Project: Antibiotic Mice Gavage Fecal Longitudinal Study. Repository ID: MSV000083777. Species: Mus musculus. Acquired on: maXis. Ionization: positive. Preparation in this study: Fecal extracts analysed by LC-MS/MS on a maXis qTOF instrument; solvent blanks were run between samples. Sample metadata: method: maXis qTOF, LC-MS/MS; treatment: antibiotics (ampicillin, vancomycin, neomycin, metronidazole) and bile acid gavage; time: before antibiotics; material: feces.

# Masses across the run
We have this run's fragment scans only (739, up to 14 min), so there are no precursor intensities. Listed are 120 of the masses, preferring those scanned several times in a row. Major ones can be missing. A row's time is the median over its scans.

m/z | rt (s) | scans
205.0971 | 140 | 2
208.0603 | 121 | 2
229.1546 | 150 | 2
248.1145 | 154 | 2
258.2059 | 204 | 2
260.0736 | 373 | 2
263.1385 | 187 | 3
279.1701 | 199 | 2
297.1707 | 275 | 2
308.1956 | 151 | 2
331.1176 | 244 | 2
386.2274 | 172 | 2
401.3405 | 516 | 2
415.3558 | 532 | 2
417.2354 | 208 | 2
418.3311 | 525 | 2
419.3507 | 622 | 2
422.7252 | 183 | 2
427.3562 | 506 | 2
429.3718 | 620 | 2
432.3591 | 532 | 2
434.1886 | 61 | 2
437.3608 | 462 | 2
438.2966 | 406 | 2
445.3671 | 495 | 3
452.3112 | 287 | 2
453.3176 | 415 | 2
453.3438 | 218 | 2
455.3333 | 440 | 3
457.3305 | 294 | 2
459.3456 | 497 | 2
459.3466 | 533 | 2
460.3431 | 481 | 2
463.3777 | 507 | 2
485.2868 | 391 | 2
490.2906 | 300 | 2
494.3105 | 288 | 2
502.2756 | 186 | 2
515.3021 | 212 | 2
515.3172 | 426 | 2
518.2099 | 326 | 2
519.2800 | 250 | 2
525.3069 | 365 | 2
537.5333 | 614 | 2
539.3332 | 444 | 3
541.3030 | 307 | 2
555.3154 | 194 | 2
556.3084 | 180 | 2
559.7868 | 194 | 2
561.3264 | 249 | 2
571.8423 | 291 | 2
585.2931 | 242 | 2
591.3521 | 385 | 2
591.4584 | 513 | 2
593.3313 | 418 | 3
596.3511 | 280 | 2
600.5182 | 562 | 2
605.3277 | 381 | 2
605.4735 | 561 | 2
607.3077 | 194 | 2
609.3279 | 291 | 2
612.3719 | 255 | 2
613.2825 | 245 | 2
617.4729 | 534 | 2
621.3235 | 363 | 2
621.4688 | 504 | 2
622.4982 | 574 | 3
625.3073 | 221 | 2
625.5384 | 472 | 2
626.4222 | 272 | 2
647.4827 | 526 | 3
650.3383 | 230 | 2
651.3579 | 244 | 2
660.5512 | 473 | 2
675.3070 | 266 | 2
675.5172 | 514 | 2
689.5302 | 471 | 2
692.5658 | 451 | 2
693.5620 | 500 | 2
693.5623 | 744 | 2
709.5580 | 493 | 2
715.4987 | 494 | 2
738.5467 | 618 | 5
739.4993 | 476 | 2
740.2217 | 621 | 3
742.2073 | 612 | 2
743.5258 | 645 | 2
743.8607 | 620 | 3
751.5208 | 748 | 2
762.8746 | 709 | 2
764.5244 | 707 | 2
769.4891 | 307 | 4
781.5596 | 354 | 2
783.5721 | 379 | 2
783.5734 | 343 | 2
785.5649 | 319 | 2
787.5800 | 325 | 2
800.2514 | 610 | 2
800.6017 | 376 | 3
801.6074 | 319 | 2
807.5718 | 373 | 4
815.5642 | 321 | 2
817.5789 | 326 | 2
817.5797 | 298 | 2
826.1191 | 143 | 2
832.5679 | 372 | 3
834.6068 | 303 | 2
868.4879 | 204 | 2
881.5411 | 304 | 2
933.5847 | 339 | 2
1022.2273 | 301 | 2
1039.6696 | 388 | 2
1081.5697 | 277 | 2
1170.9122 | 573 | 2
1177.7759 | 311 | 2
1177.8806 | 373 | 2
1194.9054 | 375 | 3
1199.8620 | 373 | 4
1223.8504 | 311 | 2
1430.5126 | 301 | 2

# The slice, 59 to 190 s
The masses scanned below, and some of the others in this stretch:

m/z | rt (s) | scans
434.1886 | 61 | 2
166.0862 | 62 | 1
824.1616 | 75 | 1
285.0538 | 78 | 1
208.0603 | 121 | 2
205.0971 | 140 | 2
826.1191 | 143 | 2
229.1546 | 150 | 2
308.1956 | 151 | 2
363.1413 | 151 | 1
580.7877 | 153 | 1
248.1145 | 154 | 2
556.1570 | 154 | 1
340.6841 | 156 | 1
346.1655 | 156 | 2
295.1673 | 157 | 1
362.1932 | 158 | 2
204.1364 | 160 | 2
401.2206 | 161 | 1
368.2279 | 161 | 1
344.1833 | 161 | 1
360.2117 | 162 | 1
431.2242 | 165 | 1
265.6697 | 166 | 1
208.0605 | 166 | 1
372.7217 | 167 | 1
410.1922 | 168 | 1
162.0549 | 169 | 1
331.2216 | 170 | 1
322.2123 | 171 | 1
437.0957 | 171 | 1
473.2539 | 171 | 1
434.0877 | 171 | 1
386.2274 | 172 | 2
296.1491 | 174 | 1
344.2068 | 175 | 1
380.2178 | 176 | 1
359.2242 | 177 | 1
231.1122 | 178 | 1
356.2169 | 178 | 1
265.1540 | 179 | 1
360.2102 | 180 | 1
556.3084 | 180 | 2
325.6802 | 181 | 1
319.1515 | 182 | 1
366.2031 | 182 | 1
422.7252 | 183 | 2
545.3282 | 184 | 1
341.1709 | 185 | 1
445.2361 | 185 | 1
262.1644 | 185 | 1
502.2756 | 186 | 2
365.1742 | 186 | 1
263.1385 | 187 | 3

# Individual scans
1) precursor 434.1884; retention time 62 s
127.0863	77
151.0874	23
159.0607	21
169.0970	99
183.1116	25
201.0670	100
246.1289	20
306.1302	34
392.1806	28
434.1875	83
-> Likely formula C17H31N5O4S2 ([M+H]+, ion C17H32N5O4S2+). This scan alone may not settle the call.
Peak assignments: 127.0863 = C6H11N2O+; 151.0874 = C8H11N2O+; 169.0970 = C8H13N2O2+; 183.1116 = C7H13N5O+•; 201.0670 = C6H11N5OS+•; 306.1302 = C12H24N3O2S2+; 434.1875 = precursor

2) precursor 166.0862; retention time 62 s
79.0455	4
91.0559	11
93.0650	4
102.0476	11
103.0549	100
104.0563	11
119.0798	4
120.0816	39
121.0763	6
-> Ion formula probably C9H12NO2+. Possibly formed in the source.
Peak assignments: 103.0549 = C8H7+ loss of CH5NO2; 120.0816 = C8H10N+ loss of CH2O2

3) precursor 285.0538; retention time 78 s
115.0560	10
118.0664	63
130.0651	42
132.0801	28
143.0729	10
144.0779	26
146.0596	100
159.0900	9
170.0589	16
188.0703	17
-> Tentatively 3-(1H-indol-3-yl)-2-(sulfoamino)propanoic acid, O=C(O)C(Cc1c[nH]c2ccccc12)NS(=O)(=O)O (C11H12N2O5S, [M+H]+).
Candidates for C11H12N2O5S [M+H]+, with the chance of each: 3-(1H-indol-3-yl)-2-(sulfoamino)propanoic acid, O=C(O)C(Cc1c[nH]c2ccccc12)NS(=O)(=O)O 56%; sulfo (2S)-2-amino-3-(1H-indol-3-yl)propanoate, NC(Cc1c[nH]c2ccccc12)C(=O)OS(=O)(=O)O 3%; other 41%
Peak assignments: 130.0651 = C9H8N+; 132.0801 = C9H10N+; 146.0596 = C9H8NO+; 188.0703 = C11H10NO2+ loss of H3NO3S

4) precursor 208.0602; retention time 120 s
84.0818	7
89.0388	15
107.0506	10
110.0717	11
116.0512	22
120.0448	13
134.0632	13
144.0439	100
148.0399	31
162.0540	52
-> Ion formula probably C10H10NO4+. This spectrum alone may not be enough to confirm it.
Candidates for C10H9NO4 [M+H]+, with the chance of each: 2-(6-hydroxy-2-oxo-1,3-dihydroindol-3-yl)acetic acid, O=C(O)CC1C(=O)Nc2cc(O)ccc21 12%; 2-(5-hydroxy-2-oxo-1,3-dihydroindol-3-yl)acetic acid, O=C(O)CC1C(=O)Nc2ccc(O)cc21 (in silico) 5%; 2-(7-hydroxy-2-oxo-1,3-dihydroindol-3-yl)acetic acid, O=C(O)CC1C(=O)Nc2c(O)cccc21 3%; other 80%
Peak assignments: 89.0388 = C7H5+; 120.0448 = C7H6NO+ loss of C3H4O3; 144.0439 = C9H6NO+ loss of CH2O2 + H2O; 148.0399 = C8H6NO2+ loss of C2H4O2; 162.0540 = C9H8NO2+ loss of CH2O2

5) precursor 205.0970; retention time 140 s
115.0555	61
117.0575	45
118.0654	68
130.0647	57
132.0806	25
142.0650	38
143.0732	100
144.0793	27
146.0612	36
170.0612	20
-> Composition C11H13N2O2+; not identified further. Class: Indoles and derivatives. This scan alone may not settle the call.
Peak assignments: 117.0575 = C8H7N+•; 118.0654 = C8H8N+ loss of C3H5NO2; 130.0647 = C9H8N+ loss of C2H5NO2; 132.0806 = C9H10N+ loss of C2H3NO2; 142.0650 = C10H8N+ loss of CH5NO2; 143.0732 = C10H9N+•

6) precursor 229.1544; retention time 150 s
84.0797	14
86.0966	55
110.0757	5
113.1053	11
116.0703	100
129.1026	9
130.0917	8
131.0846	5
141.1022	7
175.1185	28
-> Likely formula C11H20N2O3 ([M+H]+, ion C11H21N2O3+). Class: Carboxylic acids and derivatives.
Peak assignments: 86.0966 = C5H12N+; 116.0703 = C5H10NO2+; 129.1026 = C6H13N2O+; 131.0846 = C10H11+; 141.1022 = C7H13N2O+ loss of C4H8O2

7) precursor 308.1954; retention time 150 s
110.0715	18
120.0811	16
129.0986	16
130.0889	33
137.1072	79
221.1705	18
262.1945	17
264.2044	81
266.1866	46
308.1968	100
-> Composition C16H26N3O3+; not identified further. This scan alone may not settle the call.

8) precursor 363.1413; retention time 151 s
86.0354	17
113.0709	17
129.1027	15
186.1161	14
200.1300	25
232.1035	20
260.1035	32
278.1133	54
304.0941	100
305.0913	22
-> Fragments with one fitting formula: 129.1027 C6H13N2O+, 113.0709 C5H9N2O+.

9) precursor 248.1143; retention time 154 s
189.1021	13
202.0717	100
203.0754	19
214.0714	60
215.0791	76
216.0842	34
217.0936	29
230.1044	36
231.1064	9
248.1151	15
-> Ion formula probably C11H14N5O2+.
Candidates for C11H13N5O2 [M+H]+, with the chance of each: CC(CO)c1cn2c3nc[nH]c3c(=O)n(C)c2n1 (in silico) 15%; other 85%
Peak assignments: 202.0717 = C9H8N5O+ loss of C2H6O; 214.0714 = C10H8N5O+; 215.0791 = C10H9N5O+•; 230.1044 = C11H12N5O+ loss of H2O; 248.1151 = precursor

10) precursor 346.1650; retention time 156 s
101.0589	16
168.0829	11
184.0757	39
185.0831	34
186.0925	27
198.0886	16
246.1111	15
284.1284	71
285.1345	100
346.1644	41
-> Unknown.

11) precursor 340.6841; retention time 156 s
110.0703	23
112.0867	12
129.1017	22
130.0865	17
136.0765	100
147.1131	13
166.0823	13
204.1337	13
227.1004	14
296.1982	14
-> Fragments with one fitting formula: 130.0865 C6H12NO2+, 112.0867 C5H10N3+.

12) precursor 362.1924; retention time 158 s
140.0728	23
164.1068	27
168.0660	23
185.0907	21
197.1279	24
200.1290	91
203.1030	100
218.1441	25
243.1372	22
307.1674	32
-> Fragments with one fitting formula: 168.0660 C8H10NO3+.

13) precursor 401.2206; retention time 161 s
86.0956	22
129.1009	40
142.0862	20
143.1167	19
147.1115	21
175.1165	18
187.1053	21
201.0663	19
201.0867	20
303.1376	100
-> Fragments with one fitting formula: 142.0862 C7H12NO2+, 86.0956 C5H12N+. Possible markers: 86.0956 (leucine or isoleucine immonium).

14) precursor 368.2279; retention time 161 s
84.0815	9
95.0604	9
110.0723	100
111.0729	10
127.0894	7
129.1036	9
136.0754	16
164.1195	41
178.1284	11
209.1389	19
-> Likely formula C17H29N5O4 ([M+H]+, ion C17H30N5O4+).
Candidates for C17H29N5O4 [M+H]+, with the chance of each: CC(C)CC(NC(=O)C(NC(=O)C(N)Cc1cnc[nH]1)C(C)C)C(=O)O 19%; CCC(C)C(NC(=O)C(N)Cc1cnc[nH]1)C(=O)NC(C(=O)O)C(C)C 6%; CCC(C)C(NC(=O)C(NC(=O)C(N)Cc1cnc[nH]1)C(C)C)C(=O)O 5%; CCCC(NC(=O)C(N)Cc1cnc[nH]1)C(=O)NC(C(=O)O)C(C)CC (in silico) 3%; other 67%
Peak assignments: 84.0815 = C5H10N+; 95.0604 = C5H7N2+; 136.0754 = C8H10NO+; 164.1195 = C11H16O+•; 209.1389 = C10H17N4O+

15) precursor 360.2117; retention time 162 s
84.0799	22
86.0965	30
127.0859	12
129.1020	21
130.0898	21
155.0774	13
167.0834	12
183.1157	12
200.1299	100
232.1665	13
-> Ion formula probably C16H30N3O6+.
Peak assignments: 84.0799 = C5H10N+; 86.0965 = C5H12N+; 127.0859 = C6H11N2O+; 129.1020 = C6H13N2O+; 183.1157 = C14H15+; 200.1299 = C13H16N2+•

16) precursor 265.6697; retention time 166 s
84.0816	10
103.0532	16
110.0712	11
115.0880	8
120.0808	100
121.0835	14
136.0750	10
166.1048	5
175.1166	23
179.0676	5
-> Unassigned.

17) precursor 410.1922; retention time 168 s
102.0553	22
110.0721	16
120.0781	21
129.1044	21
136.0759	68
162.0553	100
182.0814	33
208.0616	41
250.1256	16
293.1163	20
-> Fragments with one fitting formula: 136.0759 C8H10NO+, 102.0553 C4H8NO2+. Possible markers: 136.0759 (tyrosine immonium).

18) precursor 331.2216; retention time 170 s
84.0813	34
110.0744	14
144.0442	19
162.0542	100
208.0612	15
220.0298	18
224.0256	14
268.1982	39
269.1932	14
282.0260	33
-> Fragments with one fitting formula: 84.0813 C5H10N+. Possible markers: 84.0813 (lysine or pipecolate immonium).

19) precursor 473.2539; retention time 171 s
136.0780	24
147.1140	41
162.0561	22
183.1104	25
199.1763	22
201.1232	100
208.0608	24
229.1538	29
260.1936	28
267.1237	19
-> No confident match or formula.

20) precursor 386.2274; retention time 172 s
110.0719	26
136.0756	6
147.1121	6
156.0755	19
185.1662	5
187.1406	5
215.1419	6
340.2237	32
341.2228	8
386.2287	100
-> Ion formula probably C18H32N3O6+. Class: Carboxylic acids and derivatives. This scan alone may not settle the call.
Peak assignments: 110.0719 = C5H8N3+; 136.0756 = C8H10NO+; 147.1121 = C6H15N2O2+; 215.1419 = C15H19O+; 340.2237 = C17H30N3O4+ loss of CH2O2; 386.2287 = precursor

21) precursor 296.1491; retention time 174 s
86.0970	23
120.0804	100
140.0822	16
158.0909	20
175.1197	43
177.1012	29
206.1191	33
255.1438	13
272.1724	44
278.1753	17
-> Fragments with one fitting formula: 120.0804 C8H10N+, 86.0970 C5H12N+. Possible markers: 120.0804 (phenylalanine immonium), 86.0970 (leucine or isoleucine immonium).

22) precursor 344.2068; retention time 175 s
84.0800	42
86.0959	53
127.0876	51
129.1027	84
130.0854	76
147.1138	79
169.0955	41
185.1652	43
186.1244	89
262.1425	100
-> Fragments with one fitting formula: 129.1027 C6H13N2O+, 86.0959 C5H12N+, 84.0800 C5H10N+. Possible markers: 86.0959 (leucine or isoleucine immonium), 84.0800 (lysine or pipecolate immonium).

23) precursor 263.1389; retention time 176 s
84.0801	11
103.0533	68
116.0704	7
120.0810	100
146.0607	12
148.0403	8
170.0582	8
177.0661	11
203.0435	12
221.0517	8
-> Likely formula C14H18N2O3 ([M+H]+, ion C14H19N2O3+). Class: Carboxylic acids and derivatives.
Peak assignments: 84.0801 = C5H10N+; 103.0533 = C8H7+; 116.0704 = C5H10NO2+; 120.0810 = C8H10N+; 146.0607 = C9H8NO+; 177.0661 = C9H9N2O2+ loss of C5H10O

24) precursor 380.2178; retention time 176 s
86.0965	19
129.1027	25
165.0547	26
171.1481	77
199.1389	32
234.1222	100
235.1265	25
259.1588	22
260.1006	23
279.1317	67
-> Ion formula probably C19H30N3O5+.

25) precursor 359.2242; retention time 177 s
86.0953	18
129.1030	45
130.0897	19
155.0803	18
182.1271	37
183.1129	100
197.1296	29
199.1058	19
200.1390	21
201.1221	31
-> Fragments with one fitting formula: 129.1030 C6H13N2O+.

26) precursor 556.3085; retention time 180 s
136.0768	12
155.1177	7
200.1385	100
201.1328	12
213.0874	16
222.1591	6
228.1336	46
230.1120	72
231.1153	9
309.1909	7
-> Likely formula C24H41N7O8 ([M+H]+, ion C24H42N7O8+).
Candidates for C24H41N7O8 [M+H]+, with the chance of each: CCC(C)C(NC(=O)C(N)CC(N)=O)C(=O)NC(C(=O)N1CCCC1C(=O)NC(CC(N)=O)C(=O)O)C(C)C (in silico) 14%; CC(C)CC(NC(=O)C(N)CC(N)=O)C(=O)NC(C(=O)N1CCCC1C(=O)NC(CC(N)=O)C(=O)O)C(C)C (in silico) 5%; CC(NC(=O)CN)C(=O)NC(C(=O)NC(C(=O)N1CCCC1C(=O)NC(CC(N)=O)C(=O)O)C(C)C)C(C)C 4%; other 77%
Peak assignments: 155.1177 = C8H15N2O+; 200.1385 = C9H18N3O2+; 222.1591 = C12H20N3O+; 228.1336 = C10H18N3O3+; 230.1120 = C7H14N6O3+•

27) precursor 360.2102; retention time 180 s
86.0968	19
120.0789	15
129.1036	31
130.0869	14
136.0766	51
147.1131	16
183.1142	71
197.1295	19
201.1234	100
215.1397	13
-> Fragments with one fitting formula: 130.0869 C6H12NO2+, 86.0968 C5H12N+. Possible markers: 86.0968 (leucine or isoleucine immonium).

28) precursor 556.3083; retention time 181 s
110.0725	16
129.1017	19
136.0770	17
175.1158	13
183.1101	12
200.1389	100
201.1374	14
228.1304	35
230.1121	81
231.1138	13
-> Likely formula C24H41N7O8 ([M+H]+, ion C24H42N7O8+). This scan alone may not settle the call.
Candidates for C24H41N7O8 [M+H]+, with the chance of each: CCC(C)C(NC(=O)C(N)CC(N)=O)C(=O)NC(C(=O)N1CCCC1C(=O)NC(CC(N)=O)C(=O)O)C(C)C (in silico) 13%; CC(C)CC(NC(=O)C(N)CC(N)=O)C(=O)NC(C(=O)N1CCCC1C(=O)NC(CC(N)=O)C(=O)O)C(C)C (in silico) 4%; CC(NC(=O)CN)C(=O)NC(C(=O)NC(C(=O)N1CCCC1C(=O)NC(CC(N)=O)C(=O)O)C(C)C)C(C)C 4%; other 79%
Peak assignments: 129.1017 = C6H13N2O+; 200.1389 = C9H18N3O2+; 228.1304 = C5H18N5O5+; 230.1121 = C7H14N6O3+•

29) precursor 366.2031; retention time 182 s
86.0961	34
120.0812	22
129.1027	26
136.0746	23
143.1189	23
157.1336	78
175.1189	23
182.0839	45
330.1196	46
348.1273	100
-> Fragments with one fitting formula: 157.1336 C8H17N2O+, 129.1027 C6H13N2O+, 120.0812 C8H10N+, 86.0961 C5H12N+. Possible markers: 120.0812 (phenylalanine immonium), 86.0961 (leucine or isoleucine immonium).

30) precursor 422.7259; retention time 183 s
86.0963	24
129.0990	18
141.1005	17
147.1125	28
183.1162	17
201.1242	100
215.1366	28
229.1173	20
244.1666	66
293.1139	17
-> Fragments with one fitting formula: 147.1125 C6H15N2O2+, 86.0963 C5H12N+. Possible markers: 86.0963 (leucine or isoleucine immonium).

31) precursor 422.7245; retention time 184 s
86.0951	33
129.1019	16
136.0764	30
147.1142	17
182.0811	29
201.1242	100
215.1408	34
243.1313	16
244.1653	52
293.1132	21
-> Fragments with one fitting formula: 136.0764 C8H10NO+. Possible markers: 136.0764 (tyrosine immonium).

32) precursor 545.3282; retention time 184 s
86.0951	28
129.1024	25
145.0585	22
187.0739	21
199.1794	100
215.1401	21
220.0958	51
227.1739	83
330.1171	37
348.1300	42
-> Fragments with one fitting formula: 129.1024 C6H13N2O+.

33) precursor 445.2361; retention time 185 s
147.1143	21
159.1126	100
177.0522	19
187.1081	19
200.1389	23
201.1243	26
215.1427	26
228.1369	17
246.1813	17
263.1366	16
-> Unassigned.

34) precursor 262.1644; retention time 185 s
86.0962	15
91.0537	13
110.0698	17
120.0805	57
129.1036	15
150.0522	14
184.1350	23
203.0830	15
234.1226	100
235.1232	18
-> Ion formula probably C12H24NO5+. This spectrum alone may not be enough to confirm it. Much of the strong signal is not assigned to this ion.

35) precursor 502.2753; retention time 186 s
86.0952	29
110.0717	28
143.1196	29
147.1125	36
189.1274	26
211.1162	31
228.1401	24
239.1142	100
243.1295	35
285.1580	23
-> Fragments with one fitting formula: 147.1125 C6H15N2O2+.

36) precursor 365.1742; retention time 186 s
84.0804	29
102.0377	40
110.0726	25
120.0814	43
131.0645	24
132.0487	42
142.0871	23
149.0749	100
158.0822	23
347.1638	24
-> Neutral losses: H2O to 347.1638. Fragments with one fitting formula: 120.0814 C8H10N+, 84.0804 C5H10N+. Possible markers: 120.0814 (phenylalanine immonium), 84.0804 (lysine or pipecolate immonium).

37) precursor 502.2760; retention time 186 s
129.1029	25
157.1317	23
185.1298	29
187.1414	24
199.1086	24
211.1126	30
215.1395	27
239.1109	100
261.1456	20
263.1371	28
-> Fragments with one fitting formula: 129.1029 C6H13N2O+.

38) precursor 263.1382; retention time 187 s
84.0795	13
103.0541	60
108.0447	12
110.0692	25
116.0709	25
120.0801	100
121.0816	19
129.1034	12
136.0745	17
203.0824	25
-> Likely formula C14H18N2O3 ([M+H]+, ion C14H19N2O3+). Class: Carboxylic acids and derivatives.
Peak assignments: 103.0541 = C8H7+; 108.0447 = C6H6NO+; 116.0709 = C5H10NO2+; 120.0801 = C8H10N+; 203.0824 = C11H11N2O2+ loss of C3H8O

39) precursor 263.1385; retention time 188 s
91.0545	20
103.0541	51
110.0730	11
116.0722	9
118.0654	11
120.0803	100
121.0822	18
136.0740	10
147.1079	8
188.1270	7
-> Likely formula C14H18N2O3 ([M+H]+, ion C14H19N2O3+). Class: Carboxylic acids and derivatives.
Peak assignments: 91.0545 = C7H7+; 103.0541 = C8H7+; 118.0654 = C8H8N+; 120.0803 = C8H10N+

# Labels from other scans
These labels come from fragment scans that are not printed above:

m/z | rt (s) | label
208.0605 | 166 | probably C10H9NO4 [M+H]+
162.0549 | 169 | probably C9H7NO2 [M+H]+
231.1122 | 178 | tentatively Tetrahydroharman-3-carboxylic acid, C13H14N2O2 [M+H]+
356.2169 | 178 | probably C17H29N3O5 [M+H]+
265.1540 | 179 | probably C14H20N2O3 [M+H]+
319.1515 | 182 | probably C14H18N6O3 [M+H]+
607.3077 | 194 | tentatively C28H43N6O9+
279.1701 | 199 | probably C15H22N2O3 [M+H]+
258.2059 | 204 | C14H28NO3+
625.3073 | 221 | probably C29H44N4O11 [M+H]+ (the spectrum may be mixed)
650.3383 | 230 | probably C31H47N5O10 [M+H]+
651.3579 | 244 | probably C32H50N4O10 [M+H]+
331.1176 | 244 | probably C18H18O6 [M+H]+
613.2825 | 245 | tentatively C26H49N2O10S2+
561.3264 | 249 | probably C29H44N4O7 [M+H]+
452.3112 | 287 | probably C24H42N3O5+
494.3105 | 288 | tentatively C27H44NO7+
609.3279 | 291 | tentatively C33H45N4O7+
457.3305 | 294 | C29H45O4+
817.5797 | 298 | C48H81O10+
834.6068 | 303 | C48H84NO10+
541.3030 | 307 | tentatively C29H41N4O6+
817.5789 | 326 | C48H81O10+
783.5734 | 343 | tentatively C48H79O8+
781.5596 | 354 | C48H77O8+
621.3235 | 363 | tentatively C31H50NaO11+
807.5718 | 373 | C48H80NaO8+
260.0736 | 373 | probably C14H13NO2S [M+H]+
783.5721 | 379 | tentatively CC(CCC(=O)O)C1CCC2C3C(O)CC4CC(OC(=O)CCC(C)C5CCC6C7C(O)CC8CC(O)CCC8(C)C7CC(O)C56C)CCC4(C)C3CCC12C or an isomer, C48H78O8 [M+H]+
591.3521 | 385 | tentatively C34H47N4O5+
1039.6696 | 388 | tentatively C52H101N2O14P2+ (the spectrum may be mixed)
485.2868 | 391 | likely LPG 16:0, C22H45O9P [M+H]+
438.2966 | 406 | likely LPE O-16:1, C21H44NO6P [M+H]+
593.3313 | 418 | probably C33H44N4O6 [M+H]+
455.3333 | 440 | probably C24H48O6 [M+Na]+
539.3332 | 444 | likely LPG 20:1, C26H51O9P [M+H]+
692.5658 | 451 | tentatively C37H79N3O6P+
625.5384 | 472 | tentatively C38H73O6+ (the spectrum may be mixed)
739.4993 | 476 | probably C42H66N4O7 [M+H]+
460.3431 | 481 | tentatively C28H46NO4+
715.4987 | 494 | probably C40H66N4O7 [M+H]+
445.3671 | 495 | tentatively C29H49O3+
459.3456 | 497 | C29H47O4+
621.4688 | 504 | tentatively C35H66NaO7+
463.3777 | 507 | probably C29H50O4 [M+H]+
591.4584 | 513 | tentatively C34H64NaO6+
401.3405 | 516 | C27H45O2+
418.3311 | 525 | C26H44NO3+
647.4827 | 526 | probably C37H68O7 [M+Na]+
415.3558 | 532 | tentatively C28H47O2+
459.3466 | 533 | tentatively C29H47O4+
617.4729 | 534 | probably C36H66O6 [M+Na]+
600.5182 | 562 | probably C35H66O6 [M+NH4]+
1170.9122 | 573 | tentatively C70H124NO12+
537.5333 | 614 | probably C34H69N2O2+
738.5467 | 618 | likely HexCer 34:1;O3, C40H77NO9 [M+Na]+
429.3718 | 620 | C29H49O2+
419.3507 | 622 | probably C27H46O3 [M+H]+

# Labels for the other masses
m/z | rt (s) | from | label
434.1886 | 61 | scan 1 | probably C17H31N5O4S2 [M+H]+
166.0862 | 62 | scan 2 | tentatively C9H12NO2+
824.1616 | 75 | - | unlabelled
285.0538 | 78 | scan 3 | tentatively 3-(1H-indol-3-yl)-2-(sulfoamino)propanoic acid, C11H12N2O5S [M+H]+
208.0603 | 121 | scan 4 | tentatively C10H10NO4+
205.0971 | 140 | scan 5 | probably C11H13N2O2+
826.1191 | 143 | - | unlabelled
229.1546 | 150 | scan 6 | probably C11H20N2O3 [M+H]+
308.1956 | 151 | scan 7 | probably C16H26N3O3+
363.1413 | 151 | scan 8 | unlabelled
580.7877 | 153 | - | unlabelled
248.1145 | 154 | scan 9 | tentatively C11H14N5O2+
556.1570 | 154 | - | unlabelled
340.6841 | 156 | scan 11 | unlabelled
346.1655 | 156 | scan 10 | unlabelled
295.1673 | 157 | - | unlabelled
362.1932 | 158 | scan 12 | unlabelled
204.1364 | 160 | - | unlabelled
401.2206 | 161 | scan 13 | unlabelled
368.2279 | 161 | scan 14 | probably C17H29N5O4 [M+H]+
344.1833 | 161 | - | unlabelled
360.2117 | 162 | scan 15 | tentatively C16H30N3O6+
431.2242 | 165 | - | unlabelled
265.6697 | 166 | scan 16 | unlabelled
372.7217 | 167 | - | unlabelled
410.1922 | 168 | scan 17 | unlabelled
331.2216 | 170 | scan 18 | unlabelled
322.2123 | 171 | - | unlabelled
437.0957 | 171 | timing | probably [2M+Na]+ of the molecule that gives 208.0605 (C10H9NO4)
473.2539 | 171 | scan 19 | unlabelled
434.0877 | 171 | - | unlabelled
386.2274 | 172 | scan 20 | tentatively C18H32N3O6+
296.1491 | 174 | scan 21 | unlabelled
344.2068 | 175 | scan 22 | unlabelled
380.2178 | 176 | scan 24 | tentatively C19H30N3O5+
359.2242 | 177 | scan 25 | unlabelled
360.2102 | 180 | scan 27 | unlabelled
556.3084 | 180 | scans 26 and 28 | probably C24H41N7O8 [M+H]+
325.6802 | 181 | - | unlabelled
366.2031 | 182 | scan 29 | unlabelled
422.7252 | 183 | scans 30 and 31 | unlabelled
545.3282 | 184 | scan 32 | unlabelled
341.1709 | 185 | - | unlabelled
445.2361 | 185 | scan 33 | unlabelled
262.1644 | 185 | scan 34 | tentatively C12H24NO5+ (the spectrum may be mixed)
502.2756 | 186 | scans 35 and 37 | unlabelled
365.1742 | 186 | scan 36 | unlabelled
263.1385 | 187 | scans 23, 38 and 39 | probably C14H18N2O3 [M+H]+
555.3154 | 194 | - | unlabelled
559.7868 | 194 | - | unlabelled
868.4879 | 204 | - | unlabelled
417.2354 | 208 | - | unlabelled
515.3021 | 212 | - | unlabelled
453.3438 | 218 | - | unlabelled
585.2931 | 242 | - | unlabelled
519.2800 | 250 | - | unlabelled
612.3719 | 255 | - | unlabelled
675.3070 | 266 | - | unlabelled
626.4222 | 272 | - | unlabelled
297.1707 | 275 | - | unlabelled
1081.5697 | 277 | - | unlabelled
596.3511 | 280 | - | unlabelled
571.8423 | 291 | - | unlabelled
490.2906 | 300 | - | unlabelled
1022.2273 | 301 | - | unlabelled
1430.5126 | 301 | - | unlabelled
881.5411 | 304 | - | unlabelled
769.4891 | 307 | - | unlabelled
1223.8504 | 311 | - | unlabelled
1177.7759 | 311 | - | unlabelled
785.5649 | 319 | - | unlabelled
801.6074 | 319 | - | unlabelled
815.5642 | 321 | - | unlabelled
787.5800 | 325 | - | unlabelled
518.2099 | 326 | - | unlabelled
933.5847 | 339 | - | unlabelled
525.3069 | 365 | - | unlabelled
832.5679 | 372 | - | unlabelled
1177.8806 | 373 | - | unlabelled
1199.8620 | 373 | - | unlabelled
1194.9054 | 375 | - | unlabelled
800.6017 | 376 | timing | probably [M+NH4]+ of the molecule that gives 783.5721 (C48H78O8)
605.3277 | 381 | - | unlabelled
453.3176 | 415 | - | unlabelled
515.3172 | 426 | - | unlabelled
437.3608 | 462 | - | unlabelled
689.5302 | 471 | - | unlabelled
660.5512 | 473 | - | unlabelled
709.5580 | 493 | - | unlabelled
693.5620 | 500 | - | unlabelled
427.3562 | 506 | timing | probably [M+H-2H2O]+ of the molecule that gives 463.3777 (C29H50O4)
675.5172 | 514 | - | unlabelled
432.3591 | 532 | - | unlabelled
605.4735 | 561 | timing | probably [M+Na]+ of the molecule that gives 600.5182 (C35H66O6)
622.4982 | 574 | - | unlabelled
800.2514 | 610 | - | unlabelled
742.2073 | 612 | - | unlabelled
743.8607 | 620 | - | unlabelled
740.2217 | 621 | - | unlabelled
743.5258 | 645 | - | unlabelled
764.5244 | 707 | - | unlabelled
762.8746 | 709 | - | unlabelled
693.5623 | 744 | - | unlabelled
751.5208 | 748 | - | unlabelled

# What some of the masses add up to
- At 166 s, 2 masses probably come from one molecule, C10H9NO4: 208.0605 [M+H]+ and 437.0957 [2M+Na]+.
- At 379 s, 2 masses probably come from one molecule, tentatively CC(CCC(=O)O)C1CCC2C3C(O)CC4CC(OC(=O)CCC(C)C5CCC6C7C(O)CC8CC(O)CCC8(C)C7CC(O)C56C)CCC4(C)C3CCC12C or an isomer (C48H78O8): 783.5721 [M+H]+ and 800.6017 [M+NH4]+.
- At 507 s, 2 masses probably come from one molecule, C29H50O4: 463.3777 [M+H]+ and 427.3562 [M+H-2H2O]+.
- At 562 s, 2 masses probably come from one molecule, C35H66O6: 600.5182 [M+NH4]+ and 605.4735 [M+Na]+.